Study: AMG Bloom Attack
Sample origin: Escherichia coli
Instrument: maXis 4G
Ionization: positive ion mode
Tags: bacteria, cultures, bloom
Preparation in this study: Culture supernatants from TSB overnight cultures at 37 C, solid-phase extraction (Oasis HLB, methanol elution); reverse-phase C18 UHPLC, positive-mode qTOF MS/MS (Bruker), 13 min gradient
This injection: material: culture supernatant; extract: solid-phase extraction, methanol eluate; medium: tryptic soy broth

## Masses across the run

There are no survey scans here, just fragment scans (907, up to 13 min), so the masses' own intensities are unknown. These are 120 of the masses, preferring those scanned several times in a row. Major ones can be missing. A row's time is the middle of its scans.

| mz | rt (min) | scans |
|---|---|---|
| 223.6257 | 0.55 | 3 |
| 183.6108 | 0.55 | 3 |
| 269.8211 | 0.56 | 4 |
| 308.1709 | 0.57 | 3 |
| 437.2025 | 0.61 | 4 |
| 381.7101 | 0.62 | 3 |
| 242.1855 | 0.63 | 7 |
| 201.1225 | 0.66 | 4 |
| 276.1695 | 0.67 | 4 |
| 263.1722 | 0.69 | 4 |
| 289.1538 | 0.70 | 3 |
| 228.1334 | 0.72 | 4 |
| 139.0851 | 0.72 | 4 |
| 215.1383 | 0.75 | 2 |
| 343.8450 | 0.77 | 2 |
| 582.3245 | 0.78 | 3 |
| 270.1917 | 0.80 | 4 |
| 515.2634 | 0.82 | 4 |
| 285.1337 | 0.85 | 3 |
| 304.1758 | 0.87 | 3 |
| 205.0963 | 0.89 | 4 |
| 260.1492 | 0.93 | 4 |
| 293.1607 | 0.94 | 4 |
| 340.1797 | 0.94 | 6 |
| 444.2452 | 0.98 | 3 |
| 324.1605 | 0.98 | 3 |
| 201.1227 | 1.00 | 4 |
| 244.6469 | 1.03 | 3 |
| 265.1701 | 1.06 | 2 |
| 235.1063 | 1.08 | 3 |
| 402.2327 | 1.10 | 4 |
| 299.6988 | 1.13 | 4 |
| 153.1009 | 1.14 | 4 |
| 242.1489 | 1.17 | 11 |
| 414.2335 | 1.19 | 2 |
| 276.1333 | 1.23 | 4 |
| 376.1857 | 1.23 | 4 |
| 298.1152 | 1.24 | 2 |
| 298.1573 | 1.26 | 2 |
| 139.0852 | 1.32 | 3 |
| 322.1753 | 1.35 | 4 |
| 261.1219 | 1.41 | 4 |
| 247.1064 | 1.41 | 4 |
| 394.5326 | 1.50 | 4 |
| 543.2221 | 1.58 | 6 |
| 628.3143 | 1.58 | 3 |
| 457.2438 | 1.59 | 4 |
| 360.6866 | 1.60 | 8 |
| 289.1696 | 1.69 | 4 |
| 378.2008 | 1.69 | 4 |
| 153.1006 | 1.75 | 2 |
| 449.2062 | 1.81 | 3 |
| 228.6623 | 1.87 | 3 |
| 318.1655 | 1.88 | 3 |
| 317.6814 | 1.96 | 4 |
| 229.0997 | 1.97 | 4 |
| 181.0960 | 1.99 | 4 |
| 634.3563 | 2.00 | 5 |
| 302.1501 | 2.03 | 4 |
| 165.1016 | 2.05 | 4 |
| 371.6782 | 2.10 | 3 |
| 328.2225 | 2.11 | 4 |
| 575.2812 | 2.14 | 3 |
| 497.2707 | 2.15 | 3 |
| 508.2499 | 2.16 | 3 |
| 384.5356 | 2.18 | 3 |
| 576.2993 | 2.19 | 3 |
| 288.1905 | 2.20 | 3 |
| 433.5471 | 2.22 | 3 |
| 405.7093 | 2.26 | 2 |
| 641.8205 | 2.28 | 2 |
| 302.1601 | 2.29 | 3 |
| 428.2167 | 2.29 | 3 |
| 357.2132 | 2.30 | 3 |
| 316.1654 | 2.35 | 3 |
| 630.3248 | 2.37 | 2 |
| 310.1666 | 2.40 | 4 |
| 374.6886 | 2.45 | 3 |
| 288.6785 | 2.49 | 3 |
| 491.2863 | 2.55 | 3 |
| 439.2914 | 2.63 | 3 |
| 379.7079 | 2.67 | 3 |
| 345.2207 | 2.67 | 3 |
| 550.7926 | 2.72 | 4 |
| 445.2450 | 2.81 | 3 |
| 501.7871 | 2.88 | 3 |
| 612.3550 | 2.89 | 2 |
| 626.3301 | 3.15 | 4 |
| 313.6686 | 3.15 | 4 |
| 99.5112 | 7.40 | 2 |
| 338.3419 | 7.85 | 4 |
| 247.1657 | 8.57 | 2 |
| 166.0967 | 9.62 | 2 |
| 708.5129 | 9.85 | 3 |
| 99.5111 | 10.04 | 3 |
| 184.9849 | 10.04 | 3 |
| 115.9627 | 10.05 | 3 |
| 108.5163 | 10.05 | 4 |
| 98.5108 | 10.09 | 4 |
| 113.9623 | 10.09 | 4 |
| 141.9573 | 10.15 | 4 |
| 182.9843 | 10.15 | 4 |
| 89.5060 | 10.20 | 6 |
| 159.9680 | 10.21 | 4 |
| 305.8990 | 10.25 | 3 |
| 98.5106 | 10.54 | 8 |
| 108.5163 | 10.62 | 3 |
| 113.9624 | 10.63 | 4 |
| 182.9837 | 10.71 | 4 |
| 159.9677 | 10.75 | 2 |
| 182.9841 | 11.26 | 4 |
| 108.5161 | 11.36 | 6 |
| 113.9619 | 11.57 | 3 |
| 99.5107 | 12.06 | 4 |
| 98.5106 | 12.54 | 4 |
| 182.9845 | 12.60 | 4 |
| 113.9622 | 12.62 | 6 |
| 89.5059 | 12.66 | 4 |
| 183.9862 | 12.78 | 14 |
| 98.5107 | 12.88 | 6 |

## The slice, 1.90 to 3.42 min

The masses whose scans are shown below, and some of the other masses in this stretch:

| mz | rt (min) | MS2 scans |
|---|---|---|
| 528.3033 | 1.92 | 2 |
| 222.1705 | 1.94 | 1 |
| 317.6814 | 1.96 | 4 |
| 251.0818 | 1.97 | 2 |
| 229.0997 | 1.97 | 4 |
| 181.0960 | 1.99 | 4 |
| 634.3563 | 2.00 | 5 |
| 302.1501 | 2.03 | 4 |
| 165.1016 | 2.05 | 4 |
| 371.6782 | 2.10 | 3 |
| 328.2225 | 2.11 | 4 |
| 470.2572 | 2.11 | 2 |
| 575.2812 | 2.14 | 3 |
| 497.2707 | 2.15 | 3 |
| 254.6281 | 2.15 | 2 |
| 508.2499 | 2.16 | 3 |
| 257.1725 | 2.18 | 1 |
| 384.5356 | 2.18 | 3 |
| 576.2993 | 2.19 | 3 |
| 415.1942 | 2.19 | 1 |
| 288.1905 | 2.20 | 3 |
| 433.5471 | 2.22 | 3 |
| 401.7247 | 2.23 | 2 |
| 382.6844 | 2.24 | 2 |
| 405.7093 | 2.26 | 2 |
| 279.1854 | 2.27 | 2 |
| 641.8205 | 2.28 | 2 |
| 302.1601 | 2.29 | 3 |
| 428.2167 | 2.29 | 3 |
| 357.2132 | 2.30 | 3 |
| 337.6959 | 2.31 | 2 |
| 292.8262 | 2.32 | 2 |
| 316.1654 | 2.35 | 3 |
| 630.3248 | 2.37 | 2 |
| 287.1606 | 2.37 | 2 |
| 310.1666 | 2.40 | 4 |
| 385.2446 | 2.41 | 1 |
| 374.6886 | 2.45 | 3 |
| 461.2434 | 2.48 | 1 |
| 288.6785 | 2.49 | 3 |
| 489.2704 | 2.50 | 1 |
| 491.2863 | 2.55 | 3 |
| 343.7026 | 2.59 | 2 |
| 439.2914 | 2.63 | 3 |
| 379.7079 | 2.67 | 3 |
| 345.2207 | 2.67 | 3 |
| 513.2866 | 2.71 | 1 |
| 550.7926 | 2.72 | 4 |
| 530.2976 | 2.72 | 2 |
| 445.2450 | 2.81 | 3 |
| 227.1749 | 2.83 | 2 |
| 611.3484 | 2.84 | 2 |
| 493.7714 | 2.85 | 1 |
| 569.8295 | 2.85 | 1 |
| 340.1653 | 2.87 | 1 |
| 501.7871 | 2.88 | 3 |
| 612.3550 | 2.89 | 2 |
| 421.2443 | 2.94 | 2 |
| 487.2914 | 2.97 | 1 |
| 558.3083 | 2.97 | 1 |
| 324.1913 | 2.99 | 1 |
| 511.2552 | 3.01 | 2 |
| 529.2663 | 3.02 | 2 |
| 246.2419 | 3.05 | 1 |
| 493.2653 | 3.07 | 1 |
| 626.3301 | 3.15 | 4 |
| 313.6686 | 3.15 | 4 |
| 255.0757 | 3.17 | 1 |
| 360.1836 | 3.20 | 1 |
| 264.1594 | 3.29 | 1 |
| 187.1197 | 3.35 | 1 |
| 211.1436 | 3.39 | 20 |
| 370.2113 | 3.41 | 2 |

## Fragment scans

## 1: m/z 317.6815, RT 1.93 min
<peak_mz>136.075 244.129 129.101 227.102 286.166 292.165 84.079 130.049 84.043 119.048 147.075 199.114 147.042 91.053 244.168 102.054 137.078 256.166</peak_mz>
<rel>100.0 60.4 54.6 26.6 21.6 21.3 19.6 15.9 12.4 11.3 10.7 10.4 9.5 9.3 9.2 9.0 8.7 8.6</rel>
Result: Fragments with one fitting formula: 102.054 C4H8NO2+, 84.079 C5H10N+.

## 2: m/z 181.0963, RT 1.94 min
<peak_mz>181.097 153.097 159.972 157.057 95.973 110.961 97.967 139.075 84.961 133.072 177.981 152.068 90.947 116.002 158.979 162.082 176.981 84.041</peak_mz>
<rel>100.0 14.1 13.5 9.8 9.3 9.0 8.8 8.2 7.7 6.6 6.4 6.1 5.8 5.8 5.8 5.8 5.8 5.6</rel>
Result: Tentative composition C9H13N2O2+. This scan alone may not settle the call.

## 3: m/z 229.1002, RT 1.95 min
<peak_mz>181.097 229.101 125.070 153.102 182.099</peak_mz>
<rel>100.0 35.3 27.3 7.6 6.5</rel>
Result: [M+H]+ of C10H16N2O2S; a weak lead is cyclo(methionylpropyl), CSCCC1NC(=O)C2CCCN2C1=O or something close to it. Confidence 0.60.
Fragment ions:
229.101 precursor
181.097 C9H13N2O2+ (loss of CH4S)
153.102 C8H13N2O+ (loss of C2H4OS)
125.070 C6H9N2O+

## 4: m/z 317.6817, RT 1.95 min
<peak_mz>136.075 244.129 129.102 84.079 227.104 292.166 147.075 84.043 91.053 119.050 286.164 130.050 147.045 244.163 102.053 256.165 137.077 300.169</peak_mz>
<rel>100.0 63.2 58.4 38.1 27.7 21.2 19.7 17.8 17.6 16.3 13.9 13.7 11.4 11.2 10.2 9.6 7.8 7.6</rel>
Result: Fragments with one fitting formula: 102.053 C4H8NO2+, 84.079 C5H10N+.

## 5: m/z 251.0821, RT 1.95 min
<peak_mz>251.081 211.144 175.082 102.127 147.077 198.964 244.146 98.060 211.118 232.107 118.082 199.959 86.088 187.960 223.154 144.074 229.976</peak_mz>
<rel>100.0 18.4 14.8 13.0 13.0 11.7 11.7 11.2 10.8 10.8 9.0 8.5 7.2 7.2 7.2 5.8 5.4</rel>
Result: Comes out with scan 3, and the two masses fit one molecule, C10H16N2O2S, as [M+H]+ there and [M+Na]+ here. So this ion is probably C10H16N2NaO2S+.

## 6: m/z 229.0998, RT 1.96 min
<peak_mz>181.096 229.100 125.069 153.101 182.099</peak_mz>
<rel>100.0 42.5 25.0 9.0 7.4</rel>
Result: [M+H]+ of C10H16N2O2S; a weak lead is cyclo(methionylpropyl), CSCCC1NC(=O)C2CCCN2C1=O or something close to it. Confidence 0.60.
Fragment ions:
229.100 precursor
181.096 C9H13N2O2+ (loss of CH4S)
153.101 C8H13N2O+ (loss of C2H4OS)
125.069 C6H9N2O+

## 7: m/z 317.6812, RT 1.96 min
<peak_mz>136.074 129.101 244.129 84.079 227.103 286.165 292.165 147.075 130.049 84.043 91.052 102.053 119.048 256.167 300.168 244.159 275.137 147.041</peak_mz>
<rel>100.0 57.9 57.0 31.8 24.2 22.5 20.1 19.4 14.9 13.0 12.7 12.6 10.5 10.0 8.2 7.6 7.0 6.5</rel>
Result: Fragments with one fitting formula: 84.079 C5H10N+.

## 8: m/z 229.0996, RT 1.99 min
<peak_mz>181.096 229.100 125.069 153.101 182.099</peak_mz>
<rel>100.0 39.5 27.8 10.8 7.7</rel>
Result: [M+H]+ of C10H16N2O2S; a weak lead is cyclo(methionylpropyl), CSCCC1NC(=O)C2CCCN2C1=O or something close to it. Confidence 0.60.
Fragment ions:
229.100 precursor
181.096 C9H13N2O2+ (loss of CH4S)
153.101 C8H13N2O+ (loss of C2H4OS)
125.069 C6H9N2O+

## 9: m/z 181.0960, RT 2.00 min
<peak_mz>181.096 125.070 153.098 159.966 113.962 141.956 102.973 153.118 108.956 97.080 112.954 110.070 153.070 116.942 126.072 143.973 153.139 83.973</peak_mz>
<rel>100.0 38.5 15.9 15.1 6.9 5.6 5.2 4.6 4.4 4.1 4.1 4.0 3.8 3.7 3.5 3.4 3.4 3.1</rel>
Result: Composition C9H13N2O2+; not identified further. This scan alone may not settle the call.

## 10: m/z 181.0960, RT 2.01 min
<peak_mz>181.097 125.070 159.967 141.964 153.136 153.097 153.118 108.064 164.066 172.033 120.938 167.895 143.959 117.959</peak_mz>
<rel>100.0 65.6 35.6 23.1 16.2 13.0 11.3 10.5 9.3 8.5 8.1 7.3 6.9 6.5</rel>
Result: Composition C9H13N2O2+; not identified further. This scan alone may not settle the call.

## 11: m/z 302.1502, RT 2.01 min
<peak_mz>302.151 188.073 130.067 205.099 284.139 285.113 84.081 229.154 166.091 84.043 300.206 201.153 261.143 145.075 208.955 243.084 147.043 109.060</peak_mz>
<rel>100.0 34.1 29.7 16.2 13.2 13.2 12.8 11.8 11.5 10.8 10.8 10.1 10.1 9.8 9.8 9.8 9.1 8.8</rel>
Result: Tentative composition C16H20N3O3+. This scan alone may not settle the call.

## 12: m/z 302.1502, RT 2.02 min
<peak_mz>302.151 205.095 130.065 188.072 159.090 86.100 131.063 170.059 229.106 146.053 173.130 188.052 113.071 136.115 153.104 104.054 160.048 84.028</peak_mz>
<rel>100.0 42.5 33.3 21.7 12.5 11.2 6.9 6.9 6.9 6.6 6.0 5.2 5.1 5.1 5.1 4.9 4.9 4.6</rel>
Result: Likely formula C16H19N3O3 ([M+H]+, ion C16H20N3O3+). This scan alone may not settle the call. Confidence 0.76.
Fragment ions:
302.151 precursor
205.095 C11H13N2O2+ (loss of C5H7NO)
173.130 C13H17+
170.059 C11H8NO+
159.090 C10H11N2+
130.065 C9H8N+
113.071 C5H9N2O+

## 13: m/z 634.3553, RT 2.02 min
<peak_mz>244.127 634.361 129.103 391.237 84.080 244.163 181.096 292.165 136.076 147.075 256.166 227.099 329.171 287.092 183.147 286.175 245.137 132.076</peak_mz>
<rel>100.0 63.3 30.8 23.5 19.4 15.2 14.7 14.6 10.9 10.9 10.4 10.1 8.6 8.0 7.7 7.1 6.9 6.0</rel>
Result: Likely formula C30H47N7O8 ([M+H]+, ion C30H48N7O8+). Confidence 0.93. Likely class: Carboxylic acids and derivatives. This scan alone may not settle the call.
Fragment ions:
634.361 precursor
391.237 C25H31N2O2+
292.165 C15H22N3O3+
256.166 C12H22N3O3+
227.099 C5H15N4O6+
181.096 C9H13N2O2+
136.076 C8H10NO+
132.076 C4H10N3O2+
129.103 C6H13N2O+
84.080 C5H10N+
Chance of each structure for C30H47N7O8 [M+H]+:
CC(C)C(NC(=O)C(CCCCN)NC(=O)C(N)Cc1ccc(O)cc1)C(=O)N1CCCC1C(=O)NC(CCC(N)=O)C(=O)O (in silico) (0.19)
CC(C)C(NC(=O)C(Cc1ccc(O)cc1)NC(=O)C(N)CCCCN)C(=O)N1CCCC1C(=O)NC(CCC(N)=O)C(=O)O (in silico) (0.03)
other (0.78)

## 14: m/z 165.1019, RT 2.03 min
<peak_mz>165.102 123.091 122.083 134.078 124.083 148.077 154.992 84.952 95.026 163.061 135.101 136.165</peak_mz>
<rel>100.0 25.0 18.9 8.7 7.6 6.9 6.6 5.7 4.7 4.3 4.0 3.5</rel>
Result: Tentative composition C9H13N2O+. Confidence 0.65.
Fragment ions:
165.102 precursor
148.077 C9H10NO+ (loss of NH3)
123.091 C7H11N2+ (loss of C2H2O)

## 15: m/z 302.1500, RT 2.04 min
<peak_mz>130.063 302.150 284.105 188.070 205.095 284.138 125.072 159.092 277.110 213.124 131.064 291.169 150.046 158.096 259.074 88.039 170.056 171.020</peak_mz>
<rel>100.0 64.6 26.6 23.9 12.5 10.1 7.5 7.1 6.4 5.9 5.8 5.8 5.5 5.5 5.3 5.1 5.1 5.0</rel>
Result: Likely formula C16H19N3O3 ([M+H]+, ion C16H20N3O3+). Confidence 0.75.
Fragment ions:
302.150 precursor
284.138 C16H18N3O2+ (loss of H2O)
213.124 C10H17N2O3+ (loss of C6H3N)
205.095 C11H13N2O2+ (loss of C5H7NO)
188.070 C11H10NO2+
170.056 C6H8N3O3+
159.092 C10H11N2+
158.096 C11H12N+
130.063 C9H8N+
88.039 C3H6NO2+
Chance of each structure for C16H19N3O3 [M+H]+:
prolyltryptophan, O=C(O)C(Cc1c[nH]c2ccccc12)NC(=O)C1CCCN1 (0.13)
other (0.87)

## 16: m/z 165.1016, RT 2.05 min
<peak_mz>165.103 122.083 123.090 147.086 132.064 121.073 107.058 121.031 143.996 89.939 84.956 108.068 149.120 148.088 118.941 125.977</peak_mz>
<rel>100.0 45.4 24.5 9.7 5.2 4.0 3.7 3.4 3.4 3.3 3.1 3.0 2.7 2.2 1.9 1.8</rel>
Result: Likely formula C9H12N2O ([M+H]+, ion C9H13N2O+). Confidence 0.93. Likely class: Diazines. This scan alone may not settle the call.
Fragment ions:
165.103 precursor
123.090 C7H11N2+ (loss of C2H2O)

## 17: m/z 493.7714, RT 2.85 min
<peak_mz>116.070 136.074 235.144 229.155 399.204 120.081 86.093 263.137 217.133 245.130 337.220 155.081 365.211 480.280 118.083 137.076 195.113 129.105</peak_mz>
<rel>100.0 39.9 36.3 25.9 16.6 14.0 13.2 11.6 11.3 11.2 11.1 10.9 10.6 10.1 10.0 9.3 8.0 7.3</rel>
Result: Fragments with one fitting formula: 120.081 C8H10N+, 116.070 C5H10NO2+.

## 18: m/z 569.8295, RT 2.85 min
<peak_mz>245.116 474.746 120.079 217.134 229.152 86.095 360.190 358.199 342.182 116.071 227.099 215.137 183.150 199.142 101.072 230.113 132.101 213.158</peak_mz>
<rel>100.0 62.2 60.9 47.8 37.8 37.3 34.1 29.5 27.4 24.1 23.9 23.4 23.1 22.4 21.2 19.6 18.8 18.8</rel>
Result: Fragments with one fitting formula: 116.071 C5H10NO2+, 101.072 C4H9N2O+, 86.095 C5H12N+.

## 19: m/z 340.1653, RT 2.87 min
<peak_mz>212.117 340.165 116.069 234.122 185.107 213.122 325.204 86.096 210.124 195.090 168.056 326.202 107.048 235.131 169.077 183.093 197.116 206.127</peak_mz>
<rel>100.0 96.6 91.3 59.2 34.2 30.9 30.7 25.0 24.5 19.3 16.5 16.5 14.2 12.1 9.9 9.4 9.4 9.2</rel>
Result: Likely formula C19H21N3O3 ([M+H]+, ion C19H22N3O3+). This scan alone may not settle the call. Confidence 0.76.
Fragment ions:
340.165 precursor
234.122 C12H16N3O2+
212.117 C13H14N3+
210.124 C10H16N3O2+
206.127 C11H16N3O+
197.116 C11H17O3+
195.090 C13H11N2+
185.107 C12H13N2+
169.077 C11H9N2+
168.056 C10H6N3+
116.069 C5H10NO2+
107.048 C7H7O+
86.096 C5H12N+

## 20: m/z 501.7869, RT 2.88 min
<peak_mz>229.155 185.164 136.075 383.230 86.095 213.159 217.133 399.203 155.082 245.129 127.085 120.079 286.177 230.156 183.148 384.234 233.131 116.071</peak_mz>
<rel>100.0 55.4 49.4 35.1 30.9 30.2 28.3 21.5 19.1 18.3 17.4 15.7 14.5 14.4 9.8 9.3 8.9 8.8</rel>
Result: Fragments with one fitting formula: 116.071 C5H10NO2+, 86.095 C5H12N+.

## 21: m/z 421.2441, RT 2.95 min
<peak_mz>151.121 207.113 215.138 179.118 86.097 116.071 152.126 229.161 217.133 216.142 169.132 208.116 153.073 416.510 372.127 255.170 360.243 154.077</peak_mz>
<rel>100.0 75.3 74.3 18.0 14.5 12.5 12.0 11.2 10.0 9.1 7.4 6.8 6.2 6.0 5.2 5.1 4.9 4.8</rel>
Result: Likely formula C21H32N4O5 ([M+H]+, ion C21H33N4O5+). Confidence 0.79. Likely class: Carboxylic acids and derivatives.
Fragment ions:
255.170 C13H23N2O3+
217.133 C13H17N2O+
215.138 C10H19N2O3+
207.113 C11H15N2O2+
179.118 C10H15N2O+
169.132 C9H17N2O+
151.121 C9H15N2+
116.071 C5H10NO2+
86.097 C5H12N+

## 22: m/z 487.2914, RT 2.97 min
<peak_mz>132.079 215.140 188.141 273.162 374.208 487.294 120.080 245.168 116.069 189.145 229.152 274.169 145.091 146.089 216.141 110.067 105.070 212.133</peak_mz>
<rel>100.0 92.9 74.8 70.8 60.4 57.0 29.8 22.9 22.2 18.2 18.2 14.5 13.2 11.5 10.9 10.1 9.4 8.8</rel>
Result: Tentative composition C26H39N4O5+. Confidence 0.53.
Fragment ions:
487.294 precursor
229.152 C11H21N2O3+
215.140 C10H19N2O3+
132.079 C9H10N+
120.080 C8H10N+
105.070 C8H9+

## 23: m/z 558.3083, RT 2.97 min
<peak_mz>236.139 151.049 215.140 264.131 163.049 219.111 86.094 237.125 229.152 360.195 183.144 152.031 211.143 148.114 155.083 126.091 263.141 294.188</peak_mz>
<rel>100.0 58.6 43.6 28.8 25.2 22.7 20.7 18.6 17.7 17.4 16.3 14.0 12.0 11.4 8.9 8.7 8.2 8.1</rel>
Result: No annotation.

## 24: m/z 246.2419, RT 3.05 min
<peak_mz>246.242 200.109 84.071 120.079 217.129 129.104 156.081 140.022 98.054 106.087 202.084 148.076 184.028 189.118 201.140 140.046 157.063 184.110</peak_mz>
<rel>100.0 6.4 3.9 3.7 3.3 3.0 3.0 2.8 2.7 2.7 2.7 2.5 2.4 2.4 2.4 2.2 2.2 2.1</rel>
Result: Tentative composition C14H32NO2+. This scan alone may not settle the call.

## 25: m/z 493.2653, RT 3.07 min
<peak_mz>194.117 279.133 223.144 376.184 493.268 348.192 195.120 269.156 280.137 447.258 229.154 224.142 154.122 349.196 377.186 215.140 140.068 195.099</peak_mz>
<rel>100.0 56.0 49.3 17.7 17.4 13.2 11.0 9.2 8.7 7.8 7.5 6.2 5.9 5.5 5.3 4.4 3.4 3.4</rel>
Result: Likely formula C24H36N4O7 ([M+H]+, ion C24H37N4O7+). Confidence 0.86.
Fragment ions:
493.268 precursor
447.258 C23H35N4O5+ (loss of CH2O2)
376.184 C19H26N3O5+
279.133 C14H19N2O4+
229.154 C11H21N2O3+
224.142 C16H18N+
223.144 C12H19N2O2+
194.117 C11H16NO2+
154.122 C9H16NO+

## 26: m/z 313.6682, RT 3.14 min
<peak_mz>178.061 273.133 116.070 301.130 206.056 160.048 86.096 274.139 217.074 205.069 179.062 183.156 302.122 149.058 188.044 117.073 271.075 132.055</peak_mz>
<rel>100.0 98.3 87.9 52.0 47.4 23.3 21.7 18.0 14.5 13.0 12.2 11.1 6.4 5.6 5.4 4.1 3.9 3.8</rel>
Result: Fragments with one fitting formula: 86.096 C5H12N+.

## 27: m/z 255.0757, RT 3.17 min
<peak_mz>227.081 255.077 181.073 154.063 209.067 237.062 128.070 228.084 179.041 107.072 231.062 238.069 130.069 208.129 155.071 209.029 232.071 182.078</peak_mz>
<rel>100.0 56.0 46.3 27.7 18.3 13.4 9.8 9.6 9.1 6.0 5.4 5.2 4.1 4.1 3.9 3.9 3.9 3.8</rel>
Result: Likely formula C14H10N2O3 ([M+H]+, ion C14H11N2O3+). This scan alone may not settle the call. Confidence 0.92.
Fragment ions:
255.077 precursor
227.081 C13H11N2O2+ (loss of CO)
154.063 C11H8N+
Chance of each structure for C14H10N2O3 [M+H]+:
O=C(O)c1cc2c([nH]c3ccccc32)c(C=CO)n1 (in silico) (0.06)
9H-Pyrido(3,4-b)indole-3-carboxylic acid, 1-acetyl-, CC(=O)c1nc(C(=O)O)cc2c1[nH]c1ccccc12 (0.05)
5-methyl-4-oxo-1H-1,10-phenanthroline-2-carboxylic acid, Cc1cc2cccnc2c2[nH]c(C(=O)O)cc(=O)c12 (0.03)
other (0.86)

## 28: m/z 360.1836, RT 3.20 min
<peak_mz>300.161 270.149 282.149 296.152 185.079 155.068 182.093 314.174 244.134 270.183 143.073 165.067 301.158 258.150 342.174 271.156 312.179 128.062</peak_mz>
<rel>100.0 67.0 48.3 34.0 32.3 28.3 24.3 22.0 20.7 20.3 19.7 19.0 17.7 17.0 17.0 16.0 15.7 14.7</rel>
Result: Precursor loses H2O to 342.174, CH4S to 312.179, C2H4O2 to 300.161.

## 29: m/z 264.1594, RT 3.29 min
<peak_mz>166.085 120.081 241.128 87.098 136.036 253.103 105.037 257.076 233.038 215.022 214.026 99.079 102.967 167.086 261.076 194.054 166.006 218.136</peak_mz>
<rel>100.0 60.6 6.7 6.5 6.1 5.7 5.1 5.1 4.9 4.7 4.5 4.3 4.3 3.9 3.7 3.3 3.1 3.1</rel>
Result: Likely formula C15H21NO3 ([M+H]+, ion C15H22NO3+). This scan alone may not settle the call. Confidence 0.92.
Fragment ions:
166.085 C9H12NO2+ (loss of C6H10O)
120.081 C8H10N+
99.079 C6H11O+
Chance of each structure for C15H21NO3 [M+H]+:
Phe-C6:0, CCCCCC(=O)NC(Cc1ccccc1)C(=O)O (0.16)
2-(4-methylpentanoylamino)-3-phenylpropanoic acid, CC(C)CCC(=O)NC(Cc1ccccc1)C(=O)O (0.09)
other (0.75)

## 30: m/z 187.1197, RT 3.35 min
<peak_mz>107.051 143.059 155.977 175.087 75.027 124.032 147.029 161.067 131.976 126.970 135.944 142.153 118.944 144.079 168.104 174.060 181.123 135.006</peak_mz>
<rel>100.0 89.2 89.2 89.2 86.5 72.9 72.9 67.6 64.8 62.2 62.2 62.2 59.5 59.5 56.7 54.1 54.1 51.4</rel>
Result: Tentative composition C10H16N2Na+. This ion alone may not settle the call. Some main peaks are unassigned, so the spectrum may be mixed.

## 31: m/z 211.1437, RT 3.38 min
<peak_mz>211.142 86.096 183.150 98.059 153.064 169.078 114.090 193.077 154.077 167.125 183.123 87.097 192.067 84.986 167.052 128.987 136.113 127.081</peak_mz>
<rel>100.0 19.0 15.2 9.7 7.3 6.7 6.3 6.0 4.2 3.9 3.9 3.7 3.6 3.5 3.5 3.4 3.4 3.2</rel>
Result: [M+H]+ of C11H18N2O2; a weak lead is Cyclo(proline-leucine), CC(C)CC1NC(=O)C2CCCN2C1=O or something close to it. Confidence 0.56. Likely class: Carboxylic acids and derivatives.
Fragment ions:
211.142 precursor
183.150 C10H19N2O+ (loss of CO)
153.064 C7H9N2O2+ (loss of C4H10)
136.113 C9H14N+ (loss of C2H5NO2)
114.090 C6H12NO+ (loss of C5H7NO)
98.059 C5H8NO+
86.096 C5H12N+

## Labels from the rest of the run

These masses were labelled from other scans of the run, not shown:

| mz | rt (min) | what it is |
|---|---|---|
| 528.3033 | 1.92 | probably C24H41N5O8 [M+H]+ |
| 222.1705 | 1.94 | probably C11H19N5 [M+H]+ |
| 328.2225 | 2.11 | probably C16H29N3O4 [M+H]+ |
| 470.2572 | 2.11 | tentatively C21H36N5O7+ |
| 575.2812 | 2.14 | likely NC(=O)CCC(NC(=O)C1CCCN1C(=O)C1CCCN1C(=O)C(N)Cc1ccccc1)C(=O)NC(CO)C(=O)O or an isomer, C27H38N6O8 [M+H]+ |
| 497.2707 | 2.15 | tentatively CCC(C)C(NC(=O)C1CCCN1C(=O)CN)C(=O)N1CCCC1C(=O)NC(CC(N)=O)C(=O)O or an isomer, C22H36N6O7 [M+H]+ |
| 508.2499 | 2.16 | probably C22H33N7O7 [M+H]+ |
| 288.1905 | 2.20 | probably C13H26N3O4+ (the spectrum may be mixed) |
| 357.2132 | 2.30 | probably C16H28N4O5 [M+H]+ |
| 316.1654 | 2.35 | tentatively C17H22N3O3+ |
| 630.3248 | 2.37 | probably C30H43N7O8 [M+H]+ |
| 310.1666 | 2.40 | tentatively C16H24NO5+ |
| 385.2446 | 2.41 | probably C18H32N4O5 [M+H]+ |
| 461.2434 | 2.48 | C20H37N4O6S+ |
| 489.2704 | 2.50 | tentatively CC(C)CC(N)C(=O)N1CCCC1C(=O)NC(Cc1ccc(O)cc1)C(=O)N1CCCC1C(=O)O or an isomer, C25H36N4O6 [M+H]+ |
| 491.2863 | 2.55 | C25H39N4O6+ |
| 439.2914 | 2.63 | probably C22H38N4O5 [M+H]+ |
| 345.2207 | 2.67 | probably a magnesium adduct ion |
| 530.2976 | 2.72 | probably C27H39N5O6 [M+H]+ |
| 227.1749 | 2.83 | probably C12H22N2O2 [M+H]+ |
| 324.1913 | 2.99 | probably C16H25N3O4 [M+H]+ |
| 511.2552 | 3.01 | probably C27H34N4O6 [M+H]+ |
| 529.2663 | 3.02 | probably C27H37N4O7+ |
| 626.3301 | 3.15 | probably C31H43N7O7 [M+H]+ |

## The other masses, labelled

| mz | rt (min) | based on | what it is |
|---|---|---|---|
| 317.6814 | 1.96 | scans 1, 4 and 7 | no label |
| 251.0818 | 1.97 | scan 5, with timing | probably [M+Na]+ of the molecule that gives 229.0997 (tentatively cyclo(methionylpropyl) or an isomer) |
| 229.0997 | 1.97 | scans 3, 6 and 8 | tentatively cyclo(methionylpropyl) or an isomer, C10H16N2O2S [M+H]+ |
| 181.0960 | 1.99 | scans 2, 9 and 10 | tentatively C9H13N2O2+ |
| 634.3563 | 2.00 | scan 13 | probably C30H47N7O8 [M+H]+ |
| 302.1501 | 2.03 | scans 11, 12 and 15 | probably C16H19N3O3 [M+H]+ |
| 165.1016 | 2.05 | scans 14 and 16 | probably C9H12N2O [M+H]+ |
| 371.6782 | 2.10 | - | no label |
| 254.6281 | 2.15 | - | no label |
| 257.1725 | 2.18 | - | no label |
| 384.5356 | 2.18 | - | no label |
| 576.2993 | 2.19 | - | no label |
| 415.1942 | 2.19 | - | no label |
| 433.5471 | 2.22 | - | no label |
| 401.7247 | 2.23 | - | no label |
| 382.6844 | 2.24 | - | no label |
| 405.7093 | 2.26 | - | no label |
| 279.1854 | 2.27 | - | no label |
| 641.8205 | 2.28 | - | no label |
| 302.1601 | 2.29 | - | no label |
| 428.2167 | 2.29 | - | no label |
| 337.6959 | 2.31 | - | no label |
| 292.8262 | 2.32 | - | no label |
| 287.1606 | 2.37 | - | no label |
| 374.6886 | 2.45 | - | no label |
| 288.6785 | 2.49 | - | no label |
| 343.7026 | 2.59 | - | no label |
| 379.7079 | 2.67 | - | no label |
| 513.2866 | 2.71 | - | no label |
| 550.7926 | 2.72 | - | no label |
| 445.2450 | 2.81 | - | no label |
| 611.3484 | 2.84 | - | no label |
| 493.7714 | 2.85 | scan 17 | no label |
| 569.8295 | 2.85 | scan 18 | no label |
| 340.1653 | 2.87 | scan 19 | probably C19H21N3O3 [M+H]+ |
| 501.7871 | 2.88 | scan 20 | no label |
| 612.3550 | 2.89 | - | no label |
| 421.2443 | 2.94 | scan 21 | probably C21H32N4O5 [M+H]+ |
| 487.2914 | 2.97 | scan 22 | tentatively C26H39N4O5+ |
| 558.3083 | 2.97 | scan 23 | no label |
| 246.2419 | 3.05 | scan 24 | tentatively C14H32NO2+ |
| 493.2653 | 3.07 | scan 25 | probably C24H36N4O7 [M+H]+ |
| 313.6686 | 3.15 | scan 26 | no label |
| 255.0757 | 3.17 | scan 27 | probably C14H10N2O3 [M+H]+ |
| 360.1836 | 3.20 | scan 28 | no label |
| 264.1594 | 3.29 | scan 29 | probably C15H21NO3 [M+H]+ |
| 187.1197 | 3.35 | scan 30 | tentatively C10H16N2Na+ (the spectrum may be mixed) |
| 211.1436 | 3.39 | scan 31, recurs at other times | tentatively Cyclo(proline-leucine) or an isomer, C11H18N2O2 [M+H]+ (perhaps background, or a peak's tail) |
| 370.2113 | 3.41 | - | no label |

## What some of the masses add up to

- At 1.97 min, 2 masses probably come from one molecule, tentatively cyclo(methionylpropyl) or an isomer (C10H16N2O2S): 229.0997 [M+H]+ and 251.0818 [M+Na]+.